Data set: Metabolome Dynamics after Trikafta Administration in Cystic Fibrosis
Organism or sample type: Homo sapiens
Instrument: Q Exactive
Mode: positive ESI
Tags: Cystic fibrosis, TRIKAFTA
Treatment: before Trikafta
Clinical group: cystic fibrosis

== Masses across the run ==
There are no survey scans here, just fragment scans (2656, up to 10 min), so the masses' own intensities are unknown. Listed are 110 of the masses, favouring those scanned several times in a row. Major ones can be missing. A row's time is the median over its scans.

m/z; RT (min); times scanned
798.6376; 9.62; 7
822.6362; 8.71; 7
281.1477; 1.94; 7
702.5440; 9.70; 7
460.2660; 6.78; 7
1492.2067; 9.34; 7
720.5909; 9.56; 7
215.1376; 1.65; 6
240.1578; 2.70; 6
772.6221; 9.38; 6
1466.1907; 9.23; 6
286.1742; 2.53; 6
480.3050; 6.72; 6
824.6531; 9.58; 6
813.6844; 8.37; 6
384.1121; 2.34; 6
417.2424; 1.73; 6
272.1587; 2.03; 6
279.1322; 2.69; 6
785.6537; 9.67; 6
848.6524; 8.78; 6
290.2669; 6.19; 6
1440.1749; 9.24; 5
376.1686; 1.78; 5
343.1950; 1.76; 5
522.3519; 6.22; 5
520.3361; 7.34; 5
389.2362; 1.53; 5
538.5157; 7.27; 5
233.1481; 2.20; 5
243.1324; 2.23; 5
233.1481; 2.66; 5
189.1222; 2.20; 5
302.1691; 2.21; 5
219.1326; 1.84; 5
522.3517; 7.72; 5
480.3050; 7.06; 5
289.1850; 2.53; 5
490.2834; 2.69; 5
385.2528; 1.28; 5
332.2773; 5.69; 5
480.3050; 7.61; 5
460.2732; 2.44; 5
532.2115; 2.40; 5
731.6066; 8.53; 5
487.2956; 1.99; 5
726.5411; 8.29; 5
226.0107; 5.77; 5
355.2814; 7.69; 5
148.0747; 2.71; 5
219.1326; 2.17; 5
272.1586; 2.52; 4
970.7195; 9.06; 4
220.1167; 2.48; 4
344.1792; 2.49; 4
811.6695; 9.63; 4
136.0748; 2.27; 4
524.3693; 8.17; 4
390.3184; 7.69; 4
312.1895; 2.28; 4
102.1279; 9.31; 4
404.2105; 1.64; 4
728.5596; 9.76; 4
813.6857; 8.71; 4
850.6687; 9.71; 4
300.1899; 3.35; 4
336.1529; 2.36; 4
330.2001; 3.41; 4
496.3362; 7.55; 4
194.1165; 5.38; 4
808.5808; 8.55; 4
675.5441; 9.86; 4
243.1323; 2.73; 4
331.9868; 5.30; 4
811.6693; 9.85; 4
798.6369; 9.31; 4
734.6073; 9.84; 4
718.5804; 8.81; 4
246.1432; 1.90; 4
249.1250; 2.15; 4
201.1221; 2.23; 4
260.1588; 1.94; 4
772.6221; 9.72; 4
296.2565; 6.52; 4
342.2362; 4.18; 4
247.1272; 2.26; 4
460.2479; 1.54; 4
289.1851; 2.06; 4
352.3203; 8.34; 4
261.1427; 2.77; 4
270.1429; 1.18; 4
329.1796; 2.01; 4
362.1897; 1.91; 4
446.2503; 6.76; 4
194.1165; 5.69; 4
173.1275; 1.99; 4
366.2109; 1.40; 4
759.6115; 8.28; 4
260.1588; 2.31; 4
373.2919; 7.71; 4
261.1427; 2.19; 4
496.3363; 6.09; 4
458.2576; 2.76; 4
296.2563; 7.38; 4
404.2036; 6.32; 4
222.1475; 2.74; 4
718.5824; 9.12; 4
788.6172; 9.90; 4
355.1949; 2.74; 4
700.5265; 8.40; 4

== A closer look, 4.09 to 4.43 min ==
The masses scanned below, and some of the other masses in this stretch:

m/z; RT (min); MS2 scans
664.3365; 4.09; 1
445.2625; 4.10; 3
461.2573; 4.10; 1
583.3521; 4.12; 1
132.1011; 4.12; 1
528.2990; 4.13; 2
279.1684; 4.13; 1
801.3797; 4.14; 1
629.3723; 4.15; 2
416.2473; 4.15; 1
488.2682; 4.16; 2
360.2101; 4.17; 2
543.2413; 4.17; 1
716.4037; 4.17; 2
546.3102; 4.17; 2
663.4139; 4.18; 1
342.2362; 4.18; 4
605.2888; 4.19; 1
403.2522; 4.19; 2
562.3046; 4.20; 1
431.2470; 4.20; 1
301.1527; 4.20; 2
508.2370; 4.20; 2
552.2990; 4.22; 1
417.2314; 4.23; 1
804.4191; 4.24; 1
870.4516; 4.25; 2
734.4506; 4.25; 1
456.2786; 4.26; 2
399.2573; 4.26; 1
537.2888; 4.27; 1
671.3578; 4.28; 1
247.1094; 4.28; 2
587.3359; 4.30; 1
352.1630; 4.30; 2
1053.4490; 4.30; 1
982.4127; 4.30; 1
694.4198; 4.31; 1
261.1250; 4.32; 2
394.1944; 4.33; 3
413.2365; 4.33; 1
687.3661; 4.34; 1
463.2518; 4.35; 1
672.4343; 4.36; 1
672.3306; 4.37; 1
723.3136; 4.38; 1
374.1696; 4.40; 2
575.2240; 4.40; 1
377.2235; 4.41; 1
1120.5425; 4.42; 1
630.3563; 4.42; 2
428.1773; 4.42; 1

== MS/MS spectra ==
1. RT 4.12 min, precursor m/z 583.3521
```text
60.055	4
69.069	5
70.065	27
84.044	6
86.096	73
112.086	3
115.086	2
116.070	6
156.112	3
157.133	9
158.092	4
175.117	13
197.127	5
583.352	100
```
Small ions: 157.133 C8H17N2O+, 116.070 C5H10NO2+, 86.096 C5H12N+, 84.044 C4H6NO+, 70.065 C4H8N+, 69.069 C5H9+. Possible markers: 86.096 (leucine or isoleucine immonium), 70.065 (proline immonium).

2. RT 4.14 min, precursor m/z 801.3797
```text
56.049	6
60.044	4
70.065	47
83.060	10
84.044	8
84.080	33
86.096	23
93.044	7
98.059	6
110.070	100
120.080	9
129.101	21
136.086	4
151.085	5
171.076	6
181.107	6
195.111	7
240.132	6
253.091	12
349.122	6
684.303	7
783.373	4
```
Small ions: 120.080 C8H10N+, 110.070 C5H8N3+, 93.044 C5H5N2+, 86.096 C5H12N+, 84.080 C5H10N+, 84.044 C4H6NO+, 83.060 C4H7N2+, 70.065 C4H8N+, 56.049 C3H6N+. Possible markers: 110.070 (histidine immonium), 86.096 (leucine or isoleucine immonium), 84.080 (lysine or pipecolate immonium).

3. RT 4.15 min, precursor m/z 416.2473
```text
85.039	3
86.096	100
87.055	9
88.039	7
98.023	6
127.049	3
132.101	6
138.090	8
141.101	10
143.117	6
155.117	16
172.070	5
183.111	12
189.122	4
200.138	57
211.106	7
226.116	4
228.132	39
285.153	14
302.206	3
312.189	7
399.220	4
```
Ion C18H34N5O6+, likely [M+H]+ of C18H33N5O6; structure open. Estimated probability 0.99.
Peak formulas, by exact mass: m/z 86.096 C5H12N+; m/z 87.055 C3H7N2O+; m/z 88.039 C3H6NO2+; m/z 98.023 C4H4NO2+; m/z 132.101 C6H14NO2+; m/z 138.090 C8H12NO+; m/z 141.101 C7H13N2O+; m/z 143.117 C7H15N2O+; m/z 155.117 C8H15N2O+; m/z 172.070 C6H10N3O3+; m/z 183.111 C9H15N2O2+; m/z 189.122 C8H17N2O3+; m/z 200.138 C9H18N3O2+; m/z 211.106 C10H15N2O3+; m/z 228.132 C10H18N3O3+; m/z 285.153 C12H21N4O4+; m/z 312.189 C15H26N3O4+; m/z 399.220 C18H31N4O6+ loss of NH3

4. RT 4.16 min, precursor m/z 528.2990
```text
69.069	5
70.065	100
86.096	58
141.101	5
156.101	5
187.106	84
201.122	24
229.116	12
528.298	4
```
Composition C24H42N5O8+; not identified further. Estimated probability 0.94.
Peak formulas, by exact mass: m/z 69.069 C5H9+; m/z 70.065 C4H8N+; m/z 86.096 C5H12N+; m/z 141.101 C7H13N2O+; m/z 156.101 C8H14NO2+; m/z 187.106 C8H15N2O3+; m/z 201.122 C9H17N2O3+; m/z 229.116 C10H17N2O4+; m/z 528.298 precursor

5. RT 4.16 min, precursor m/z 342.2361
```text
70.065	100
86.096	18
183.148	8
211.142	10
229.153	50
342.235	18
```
diprotin A, C17H31N3O4, [M+H]+, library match (level 2). SMILES CCC(C)C(N)C(=O)N1CCCC1C(=O)NC(C(=O)O)C(C)CC Regioisomers cannot be ruled out by MS2.
Peak formulas, by exact mass: m/z 70.065 C4H8N+; m/z 86.096 C5H12N+; m/z 183.148 C10H19N2O+; m/z 211.142 C11H19N2O2+; m/z 229.153 C11H21N2O3+; m/z 342.235 precursor

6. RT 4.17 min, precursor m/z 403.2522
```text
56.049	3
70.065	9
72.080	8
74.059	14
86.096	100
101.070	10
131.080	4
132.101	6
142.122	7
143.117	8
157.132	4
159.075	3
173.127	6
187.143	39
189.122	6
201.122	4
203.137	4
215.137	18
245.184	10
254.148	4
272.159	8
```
Ion C18H35N4O6+, likely [M+H]+ of C18H34N4O6; structure open. Estimated probability 0.95.
Peak formulas, by exact mass: m/z 70.065 C4H8N+; m/z 72.080 C4H10N+; m/z 74.059 C3H8NO+; m/z 86.096 C5H12N+; m/z 101.070 C4H9N2O+; m/z 132.101 C6H14NO2+; m/z 142.122 C8H16NO+; m/z 143.117 C7H15N2O+; m/z 173.127 C8H17N2O2+; m/z 187.143 C9H19N2O2+; m/z 189.122 C8H17N2O3+; m/z 201.122 C9H17N2O3+; m/z 203.137 C9H19N2O3+; m/z 215.137 C10H19N2O3+; m/z 245.184 C12H25N2O3+; m/z 254.148 C12H20N3O3+; m/z 272.159 C12H22N3O4+

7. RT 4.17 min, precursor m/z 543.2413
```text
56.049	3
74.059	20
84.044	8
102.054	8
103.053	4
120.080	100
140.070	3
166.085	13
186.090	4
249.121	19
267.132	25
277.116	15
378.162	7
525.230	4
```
Ion C27H35N4O8+, likely [M+H]+ of C27H34N4O8; structure open. Estimated probability 1.00.
Chance of each structure for C27H34N4O8 [M+H]+: CC(O)C(NC(=O)C(CCC(=O)O)NC(=O)C(N)Cc1ccccc1)C(=O)NC(Cc1ccccc1)C(=O)O (in silico), p=0.20; none of these, p=0.80
Peak formulas, by exact mass: m/z 74.059 C3H8NO+; m/z 84.044 C4H6NO+; m/z 102.054 C4H8NO2+; m/z 120.080 C8H10N+; m/z 166.085 C9H12NO2+; m/z 186.090 C12H12NO+; m/z 249.121 C13H17N2O3+; m/z 267.132 C13H19N2O4+; m/z 277.116 C14H17N2O4+; m/z 378.162 C18H24N3O6+; m/z 525.230 C27H33N4O7+ loss of H2O

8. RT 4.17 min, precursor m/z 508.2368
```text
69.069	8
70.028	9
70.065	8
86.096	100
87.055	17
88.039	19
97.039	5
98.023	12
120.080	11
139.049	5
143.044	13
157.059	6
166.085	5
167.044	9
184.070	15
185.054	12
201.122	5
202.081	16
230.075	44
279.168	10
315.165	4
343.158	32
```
Ion C23H34N5O8+, likely [M+H]+ of C23H33N5O8; structure open. Estimated probability 0.99. Likely class: Polypeptides.
Chance of each structure for C23H33N5O8 [M+H]+: CCC(C)C(NC(=O)C(CC(=O)O)NC(=O)C(N)CC(N)=O)C(=O)NC(Cc1ccccc1)C(=O)O (in silico), p=0.08; CC(C)CC(NC(=O)C(CC(=O)O)NC(=O)C(N)CC(N)=O)C(=O)NC(Cc1ccccc1)C(=O)O (in silico), p=0.04; none of these, p=0.88
Peak formulas, by exact mass: m/z 69.069 C5H9+; m/z 70.028 C3H4NO+; m/z 70.065 C4H8N+; m/z 86.096 C5H12N+; m/z 87.055 C3H7N2O+; m/z 88.039 C3H6NO2+; m/z 97.039 C4H5N2O+; m/z 98.023 C4H4NO2+; m/z 120.080 C8H10N+; m/z 139.049 C6H7N2O2+; m/z 143.044 C5H7N2O3+; m/z 157.059 C6H9N2O3+; m/z 166.085 C9H12NO2+; m/z 167.044 C7H7N2O3+; m/z 184.070 C7H10N3O3+; m/z 185.054 C7H9N2O4+; m/z 201.122 C9H17N2O3+; m/z 202.081 C7H12N3O4+; m/z 230.075 C8H12N3O5+; m/z 279.168 C15H23N2O3+; m/z 315.165 C13H23N4O5+; m/z 343.158 C14H23N4O6+

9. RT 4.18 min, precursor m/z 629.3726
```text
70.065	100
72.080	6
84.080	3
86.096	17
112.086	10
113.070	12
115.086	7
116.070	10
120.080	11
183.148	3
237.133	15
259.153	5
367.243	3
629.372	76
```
Ion C31H49N8O6+, likely [M+H]+ of C31H48N8O6; structure open. Estimated probability 0.99.
Chance of each structure for C31H48N8O6 [M+H]+: CC(C)CC(N)C(=O)N1CCCC1C(=O)NC(CCCNC(=N)N)C(=O)NC(Cc1ccccc1)C(=O)N1CCCC1C(=O)O (in silico), p=0.09; CCC(C)C(N)C(=O)N1CCCC1C(=O)NC(CCCNC(=N)N)C(=O)NC(Cc1ccccc1)C(=O)N1CCCC1C(=O)O (in silico), p=0.04; none of these, p=0.87
Peak formulas, by exact mass: m/z 70.065 C4H8N+; m/z 72.080 C4H10N+; m/z 86.096 C5H12N+; m/z 112.086 C5H10N3+; m/z 113.070 C5H9N2O+; m/z 115.086 C5H11N2O+; m/z 116.070 C5H10NO2+; m/z 120.080 C8H10N+; m/z 629.372 precursor

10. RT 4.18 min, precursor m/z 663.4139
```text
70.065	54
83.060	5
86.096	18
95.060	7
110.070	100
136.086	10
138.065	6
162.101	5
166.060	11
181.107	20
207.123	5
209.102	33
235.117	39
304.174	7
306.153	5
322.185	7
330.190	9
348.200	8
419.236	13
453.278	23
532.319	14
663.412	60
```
Ion C32H55N8O7+, likely [M+H]+ of C32H54N8O7; structure open. Estimated probability 0.95.
Peak formulas, by exact mass: m/z 70.065 C4H8N+; m/z 83.060 C4H7N2+; m/z 86.096 C5H12N+; m/z 95.060 C5H7N2+; m/z 110.070 C5H8N3+; m/z 136.086 C7H10N3+; m/z 138.065 C6H8N3O+; m/z 162.101 C9H12N3+; m/z 166.060 C7H8N3O2+; m/z 181.107 C8H13N4O+; m/z 207.123 C10H15N4O+; m/z 209.102 C9H13N4O2+; m/z 419.236 C20H31N6O4+; m/z 453.278 C21H37N6O5+; m/z 532.319 C26H42N7O5+; m/z 663.412 precursor

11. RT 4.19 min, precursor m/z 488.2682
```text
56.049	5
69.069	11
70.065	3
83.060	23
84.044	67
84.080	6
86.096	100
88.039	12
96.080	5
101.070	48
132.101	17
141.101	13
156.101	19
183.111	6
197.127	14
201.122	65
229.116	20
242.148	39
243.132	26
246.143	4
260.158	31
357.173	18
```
Ion C21H38N5O8+, likely [M+H]+ of C21H37N5O8; structure open. Estimated probability 0.97.
Peak formulas, by exact mass: m/z 56.049 C3H6N+; m/z 69.069 C5H9+; m/z 83.060 C4H7N2+; m/z 84.044 C4H6NO+; m/z 84.080 C5H10N+; m/z 86.096 C5H12N+; m/z 88.039 C3H6NO2+; m/z 96.080 C6H10N+; m/z 101.070 C4H9N2O+; m/z 132.101 C6H14NO2+; m/z 141.101 C7H13N2O+; m/z 156.101 C8H14NO2+; m/z 183.111 C9H15N2O2+; m/z 197.127 C10H17N2O2+; m/z 201.122 C9H17N2O3+; m/z 229.116 C10H17N2O4+; m/z 242.148 C11H20N3O3+; m/z 243.132 C11H19N2O4+; m/z 246.143 C10H20N3O4+; m/z 260.158 C11H22N3O4+; m/z 357.173 C15H25N4O6+

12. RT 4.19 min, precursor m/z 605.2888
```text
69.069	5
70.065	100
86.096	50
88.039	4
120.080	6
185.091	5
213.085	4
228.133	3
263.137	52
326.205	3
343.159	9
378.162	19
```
Ion C28H41N6O9+, likely [M+H]+ of C28H40N6O9; structure open. Estimated probability 0.99. Likely class: Polypeptides.
Chance of each structure for C28H40N6O9 [M+H]+: CCC(C)C(N)C(=O)NC(CC(N)=O)C(=O)NC(CC(=O)O)C(=O)N1CCCC1C(=O)NC(Cc1ccccc1)C(=O)O (in silico), p=0.17; none of these, p=0.83
Peak formulas, by exact mass: m/z 69.069 C5H9+; m/z 70.065 C4H8N+; m/z 86.096 C5H12N+; m/z 88.039 C3H6NO2+; m/z 120.080 C8H10N+; m/z 185.091 C8H13N2O3+; m/z 213.085 C9H13N2O4+; m/z 263.137 C14H19N2O3+; m/z 343.159 C14H23N4O6+; m/z 378.162 C18H24N3O6+

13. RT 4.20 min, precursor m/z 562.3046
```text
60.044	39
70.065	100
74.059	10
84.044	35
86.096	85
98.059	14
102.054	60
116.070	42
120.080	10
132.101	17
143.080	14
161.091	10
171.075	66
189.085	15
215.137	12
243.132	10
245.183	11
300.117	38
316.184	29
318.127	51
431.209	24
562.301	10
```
Best ion formula, uncertain: C24H44N5O10+. Estimated probability 0.67.
Peak formulas, by exact mass: m/z 60.044 C2H6NO+; m/z 70.065 C4H8N+; m/z 74.059 C3H8NO+; m/z 84.044 C4H6NO+; m/z 86.096 C5H12N+; m/z 98.059 C5H8NO+; m/z 102.054 C4H8NO2+; m/z 116.070 C5H10NO2+; m/z 120.080 C8H10N+; m/z 132.101 C6H14NO2+; m/z 143.080 C6H11N2O2+; m/z 161.091 C6H13N2O3+; m/z 171.075 C7H11N2O3+; m/z 189.085 C7H13N2O4+; m/z 215.137 C10H19N2O3+; m/z 243.132 C11H19N2O4+; m/z 245.183 C12H25N2O3+; m/z 300.117 C12H18N3O6+; m/z 316.184 C14H26N3O5+; m/z 318.127 C12H20N3O7+; m/z 431.209 C18H31N4O8+; m/z 562.301 precursor

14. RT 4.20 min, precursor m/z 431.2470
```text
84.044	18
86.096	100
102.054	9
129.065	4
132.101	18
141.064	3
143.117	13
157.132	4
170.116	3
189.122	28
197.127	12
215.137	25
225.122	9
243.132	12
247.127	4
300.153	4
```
Ion C19H35N4O7+, likely [M+H]+ of C19H34N4O7; structure open. Estimated probability 0.99.
Peak formulas, by exact mass: m/z 84.044 C4H6NO+; m/z 86.096 C5H12N+; m/z 102.054 C4H8NO2+; m/z 129.065 C5H9N2O2+; m/z 132.101 C6H14NO2+; m/z 143.117 C7H15N2O+; m/z 189.122 C8H17N2O3+; m/z 197.127 C10H17N2O2+; m/z 215.137 C10H19N2O3+; m/z 225.122 C11H17N2O3+; m/z 243.132 C11H19N2O4+; m/z 247.127 C10H19N2O5+; m/z 300.153 C13H22N3O5+

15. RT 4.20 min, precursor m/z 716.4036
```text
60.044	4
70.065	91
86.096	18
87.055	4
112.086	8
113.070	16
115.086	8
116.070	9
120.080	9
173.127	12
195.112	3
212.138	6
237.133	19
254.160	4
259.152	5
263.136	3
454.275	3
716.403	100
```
Ion C34H54N9O8+, likely [M+H]+ of C34H53N9O8; structure open. Estimated probability 0.95.
Peak formulas, by exact mass: m/z 60.044 C2H6NO+; m/z 70.065 C4H8N+; m/z 86.096 C5H12N+; m/z 87.055 C3H7N2O+; m/z 112.086 C5H10N3+; m/z 113.070 C5H9N2O+; m/z 115.086 C5H11N2O+; m/z 116.070 C5H10NO2+; m/z 120.080 C8H10N+; m/z 173.127 C8H17N2O2+; m/z 212.138 C10H18N3O2+; m/z 254.160 C11H20N5O2+; m/z 716.403 precursor

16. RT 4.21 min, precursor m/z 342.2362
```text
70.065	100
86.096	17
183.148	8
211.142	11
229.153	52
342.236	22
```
Putatively diprotin A (C17H31N3O4, [M+H]+): CCC(C)C(N)C(=O)N1CCCC1C(=O)NC(C(=O)O)C(C)CC Isomers are not excluded.
Peak formulas, by exact mass: m/z 70.065 C4H8N+; m/z 86.096 C5H12N+; m/z 183.148 C10H19N2O+; m/z 211.142 C11H19N2O2+; m/z 229.153 C11H21N2O3+; m/z 342.236 precursor

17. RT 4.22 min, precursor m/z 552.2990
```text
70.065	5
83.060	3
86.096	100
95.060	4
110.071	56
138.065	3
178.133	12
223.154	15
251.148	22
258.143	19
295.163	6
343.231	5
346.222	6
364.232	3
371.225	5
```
Small ions: 110.071 C5H8N3+, 86.096 C5H12N+. Possible markers: 110.071 (histidine immonium), 86.096 (leucine or isoleucine immonium). Tentative formulas, best first: C26H42N5O8+ 0.11.

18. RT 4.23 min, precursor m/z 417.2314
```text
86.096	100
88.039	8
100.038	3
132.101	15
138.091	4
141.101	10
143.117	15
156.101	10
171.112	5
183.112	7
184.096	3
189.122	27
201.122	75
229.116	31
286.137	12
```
Ion C18H33N4O7+, likely [M+H]+ of C18H32N4O7; structure open. Estimated probability 1.00. Likely class: Polypeptides.
Peak formulas, by exact mass: m/z 86.096 C5H12N+; m/z 88.039 C3H6NO2+; m/z 132.101 C6H14NO2+; m/z 141.101 C7H13N2O+; m/z 143.117 C7H15N2O+; m/z 156.101 C8H14NO2+; m/z 171.112 C8H15N2O2+; m/z 183.112 C9H15N2O2+; m/z 189.122 C8H17N2O3+; m/z 201.122 C9H17N2O3+; m/z 229.116 C10H17N2O4+; m/z 286.137 C12H20N3O5+

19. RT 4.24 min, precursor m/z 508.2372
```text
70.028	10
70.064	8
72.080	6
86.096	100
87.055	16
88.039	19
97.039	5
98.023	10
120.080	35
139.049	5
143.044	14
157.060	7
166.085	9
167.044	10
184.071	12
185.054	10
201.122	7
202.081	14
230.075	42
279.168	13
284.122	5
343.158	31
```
Ion C23H34N5O8+, likely [M+H]+ of C23H33N5O8; structure open. Estimated probability 0.99.
Chance of each structure for C23H33N5O8 [M+H]+: CCC(C)C(NC(=O)C(CC(=O)O)NC(=O)C(N)CC(N)=O)C(=O)NC(Cc1ccccc1)C(=O)O (in silico), p=0.08; CC(C)CC(NC(=O)C(CC(=O)O)NC(=O)C(N)CC(N)=O)C(=O)NC(Cc1ccccc1)C(=O)O (in silico), p=0.04; none of these, p=0.88
Peak formulas, by exact mass: m/z 70.028 C3H4NO+; m/z 70.064 C4H8N+; m/z 72.080 C4H10N+; m/z 86.096 C5H12N+; m/z 87.055 C3H7N2O+; m/z 88.039 C3H6NO2+; m/z 97.039 C4H5N2O+; m/z 98.023 C4H4NO2+; m/z 120.080 C8H10N+; m/z 139.049 C6H7N2O2+; m/z 143.044 C5H7N2O3+; m/z 157.060 C6H9N2O3+; m/z 166.085 C9H12NO2+; m/z 167.044 C7H7N2O3+; m/z 184.071 C7H10N3O3+; m/z 185.054 C7H9N2O4+; m/z 201.122 C9H17N2O3+; m/z 202.081 C7H12N3O4+; m/z 230.075 C8H12N3O5+; m/z 279.168 C15H23N2O3+; m/z 284.122 C12H18N3O5+; m/z 343.158 C14H23N4O6+

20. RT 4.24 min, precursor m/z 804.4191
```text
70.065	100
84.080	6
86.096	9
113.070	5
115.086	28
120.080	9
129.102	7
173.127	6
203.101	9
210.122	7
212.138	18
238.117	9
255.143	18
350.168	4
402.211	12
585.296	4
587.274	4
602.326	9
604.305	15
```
Ion C37H58N9O11+, likely [M+H]+ of C37H57N9O11; structure open. Estimated probability 0.82.
Peak formulas, by exact mass: m/z 70.065 C4H8N+; m/z 84.080 C5H10N+; m/z 86.096 C5H12N+; m/z 113.070 C5H9N2O+; m/z 115.086 C5H11N2O+; m/z 120.080 C8H10N+; m/z 129.102 C6H13N2O+; m/z 173.127 C8H17N2O2+; m/z 203.101 C8H15N2O4+; m/z 210.122 C10H16N3O2+; m/z 212.138 C10H18N3O2+; m/z 238.117 C11H16N3O3+

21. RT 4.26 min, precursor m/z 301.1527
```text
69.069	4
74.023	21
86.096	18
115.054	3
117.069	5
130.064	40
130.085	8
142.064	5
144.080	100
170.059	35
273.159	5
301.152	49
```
Composition C17H21N2O3+; not identified further. Estimated probability 0.99.
Peak formulas, by exact mass: m/z 69.069 C5H9+; m/z 74.023 C2H4NO2+; m/z 86.096 C5H12N+; m/z 117.069 C9H9+; m/z 130.064 C9H8N+; m/z 130.085 C6H12NO2+; m/z 142.064 C10H8N+; m/z 144.080 C10H10N+; m/z 170.059 C11H8NO+; m/z 273.159 C16H21N2O2+ loss of CO; m/z 301.152 precursor

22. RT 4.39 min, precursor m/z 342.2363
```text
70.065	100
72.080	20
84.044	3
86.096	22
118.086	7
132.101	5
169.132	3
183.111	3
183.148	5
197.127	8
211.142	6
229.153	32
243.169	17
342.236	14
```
Tentative: diprotin A (C17H31N3O4, [M+H]+), C(=O)(C(N)C(C)CC)N1CCCC1C(=O)NC(C(=O)O)C(C)CC, or a close isomer.
Peak formulas, by exact mass: m/z 70.065 C4H8N+; m/z 86.096 C5H12N+; m/z 132.101 C6H14NO2+; m/z 183.148 C10H19N2O+; m/z 211.142 C11H19N2O2+; m/z 229.153 C11H21N2O3+; m/z 342.236 precursor

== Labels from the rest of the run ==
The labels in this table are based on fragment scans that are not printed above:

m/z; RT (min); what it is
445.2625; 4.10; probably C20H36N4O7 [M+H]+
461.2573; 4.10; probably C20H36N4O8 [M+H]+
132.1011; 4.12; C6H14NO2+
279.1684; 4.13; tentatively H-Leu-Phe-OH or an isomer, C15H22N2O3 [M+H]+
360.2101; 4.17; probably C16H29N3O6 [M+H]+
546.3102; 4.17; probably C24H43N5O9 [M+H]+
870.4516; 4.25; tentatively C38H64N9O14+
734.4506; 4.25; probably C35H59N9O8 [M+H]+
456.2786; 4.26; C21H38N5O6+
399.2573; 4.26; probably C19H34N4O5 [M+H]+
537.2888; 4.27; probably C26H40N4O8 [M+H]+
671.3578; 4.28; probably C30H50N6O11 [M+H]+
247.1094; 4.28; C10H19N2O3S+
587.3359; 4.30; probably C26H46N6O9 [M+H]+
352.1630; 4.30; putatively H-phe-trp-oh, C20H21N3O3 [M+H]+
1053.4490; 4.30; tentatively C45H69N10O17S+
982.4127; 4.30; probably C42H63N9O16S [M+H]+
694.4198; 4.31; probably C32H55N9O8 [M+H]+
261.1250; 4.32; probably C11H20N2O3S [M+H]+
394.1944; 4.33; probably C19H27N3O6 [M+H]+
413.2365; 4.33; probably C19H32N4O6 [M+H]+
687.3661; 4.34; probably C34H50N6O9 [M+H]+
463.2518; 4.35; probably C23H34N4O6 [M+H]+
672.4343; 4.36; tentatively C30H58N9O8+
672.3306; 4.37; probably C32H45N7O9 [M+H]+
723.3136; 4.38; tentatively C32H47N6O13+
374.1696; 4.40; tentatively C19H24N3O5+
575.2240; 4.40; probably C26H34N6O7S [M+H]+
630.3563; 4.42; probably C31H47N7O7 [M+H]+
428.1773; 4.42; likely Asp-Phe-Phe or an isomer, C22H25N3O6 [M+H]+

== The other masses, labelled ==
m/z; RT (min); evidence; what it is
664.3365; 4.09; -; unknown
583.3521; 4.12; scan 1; unknown
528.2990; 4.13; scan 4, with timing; probably [M+H-H2O]+ of the molecule that gives 546.3102 (C24H43N5O9)
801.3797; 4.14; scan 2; unknown
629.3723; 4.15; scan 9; probably C31H48N8O6 [M+H]+
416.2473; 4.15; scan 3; probably C18H33N5O6 [M+H]+
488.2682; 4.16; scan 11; probably C21H37N5O8 [M+H]+
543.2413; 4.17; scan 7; probably C27H34N4O8 [M+H]+
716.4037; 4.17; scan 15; probably C34H53N9O8 [M+H]+
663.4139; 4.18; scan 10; probably C32H54N8O7 [M+H]+
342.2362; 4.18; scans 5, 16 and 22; putatively diprotin A or an isomer, C17H31N3O4 [M+H]+
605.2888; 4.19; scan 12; probably C28H40N6O9 [M+H]+
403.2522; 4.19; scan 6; probably C18H34N4O6 [M+H]+
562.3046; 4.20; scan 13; tentatively C24H44N5O10+
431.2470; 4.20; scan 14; probably C19H34N4O7 [M+H]+
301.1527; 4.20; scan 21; C17H21N2O3+
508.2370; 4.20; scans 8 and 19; probably C23H33N5O8 [M+H]+
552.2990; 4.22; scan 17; unknown
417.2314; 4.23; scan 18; probably C18H32N4O7 [M+H]+
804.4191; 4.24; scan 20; probably C37H57N9O11 [M+H]+
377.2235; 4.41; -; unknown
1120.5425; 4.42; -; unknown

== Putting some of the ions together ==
- At 4.17 min, 2 masses probably come from one molecule, C24H43N5O9: 546.3102 [M+H]+ and 528.2990 [M+H-H2O]+.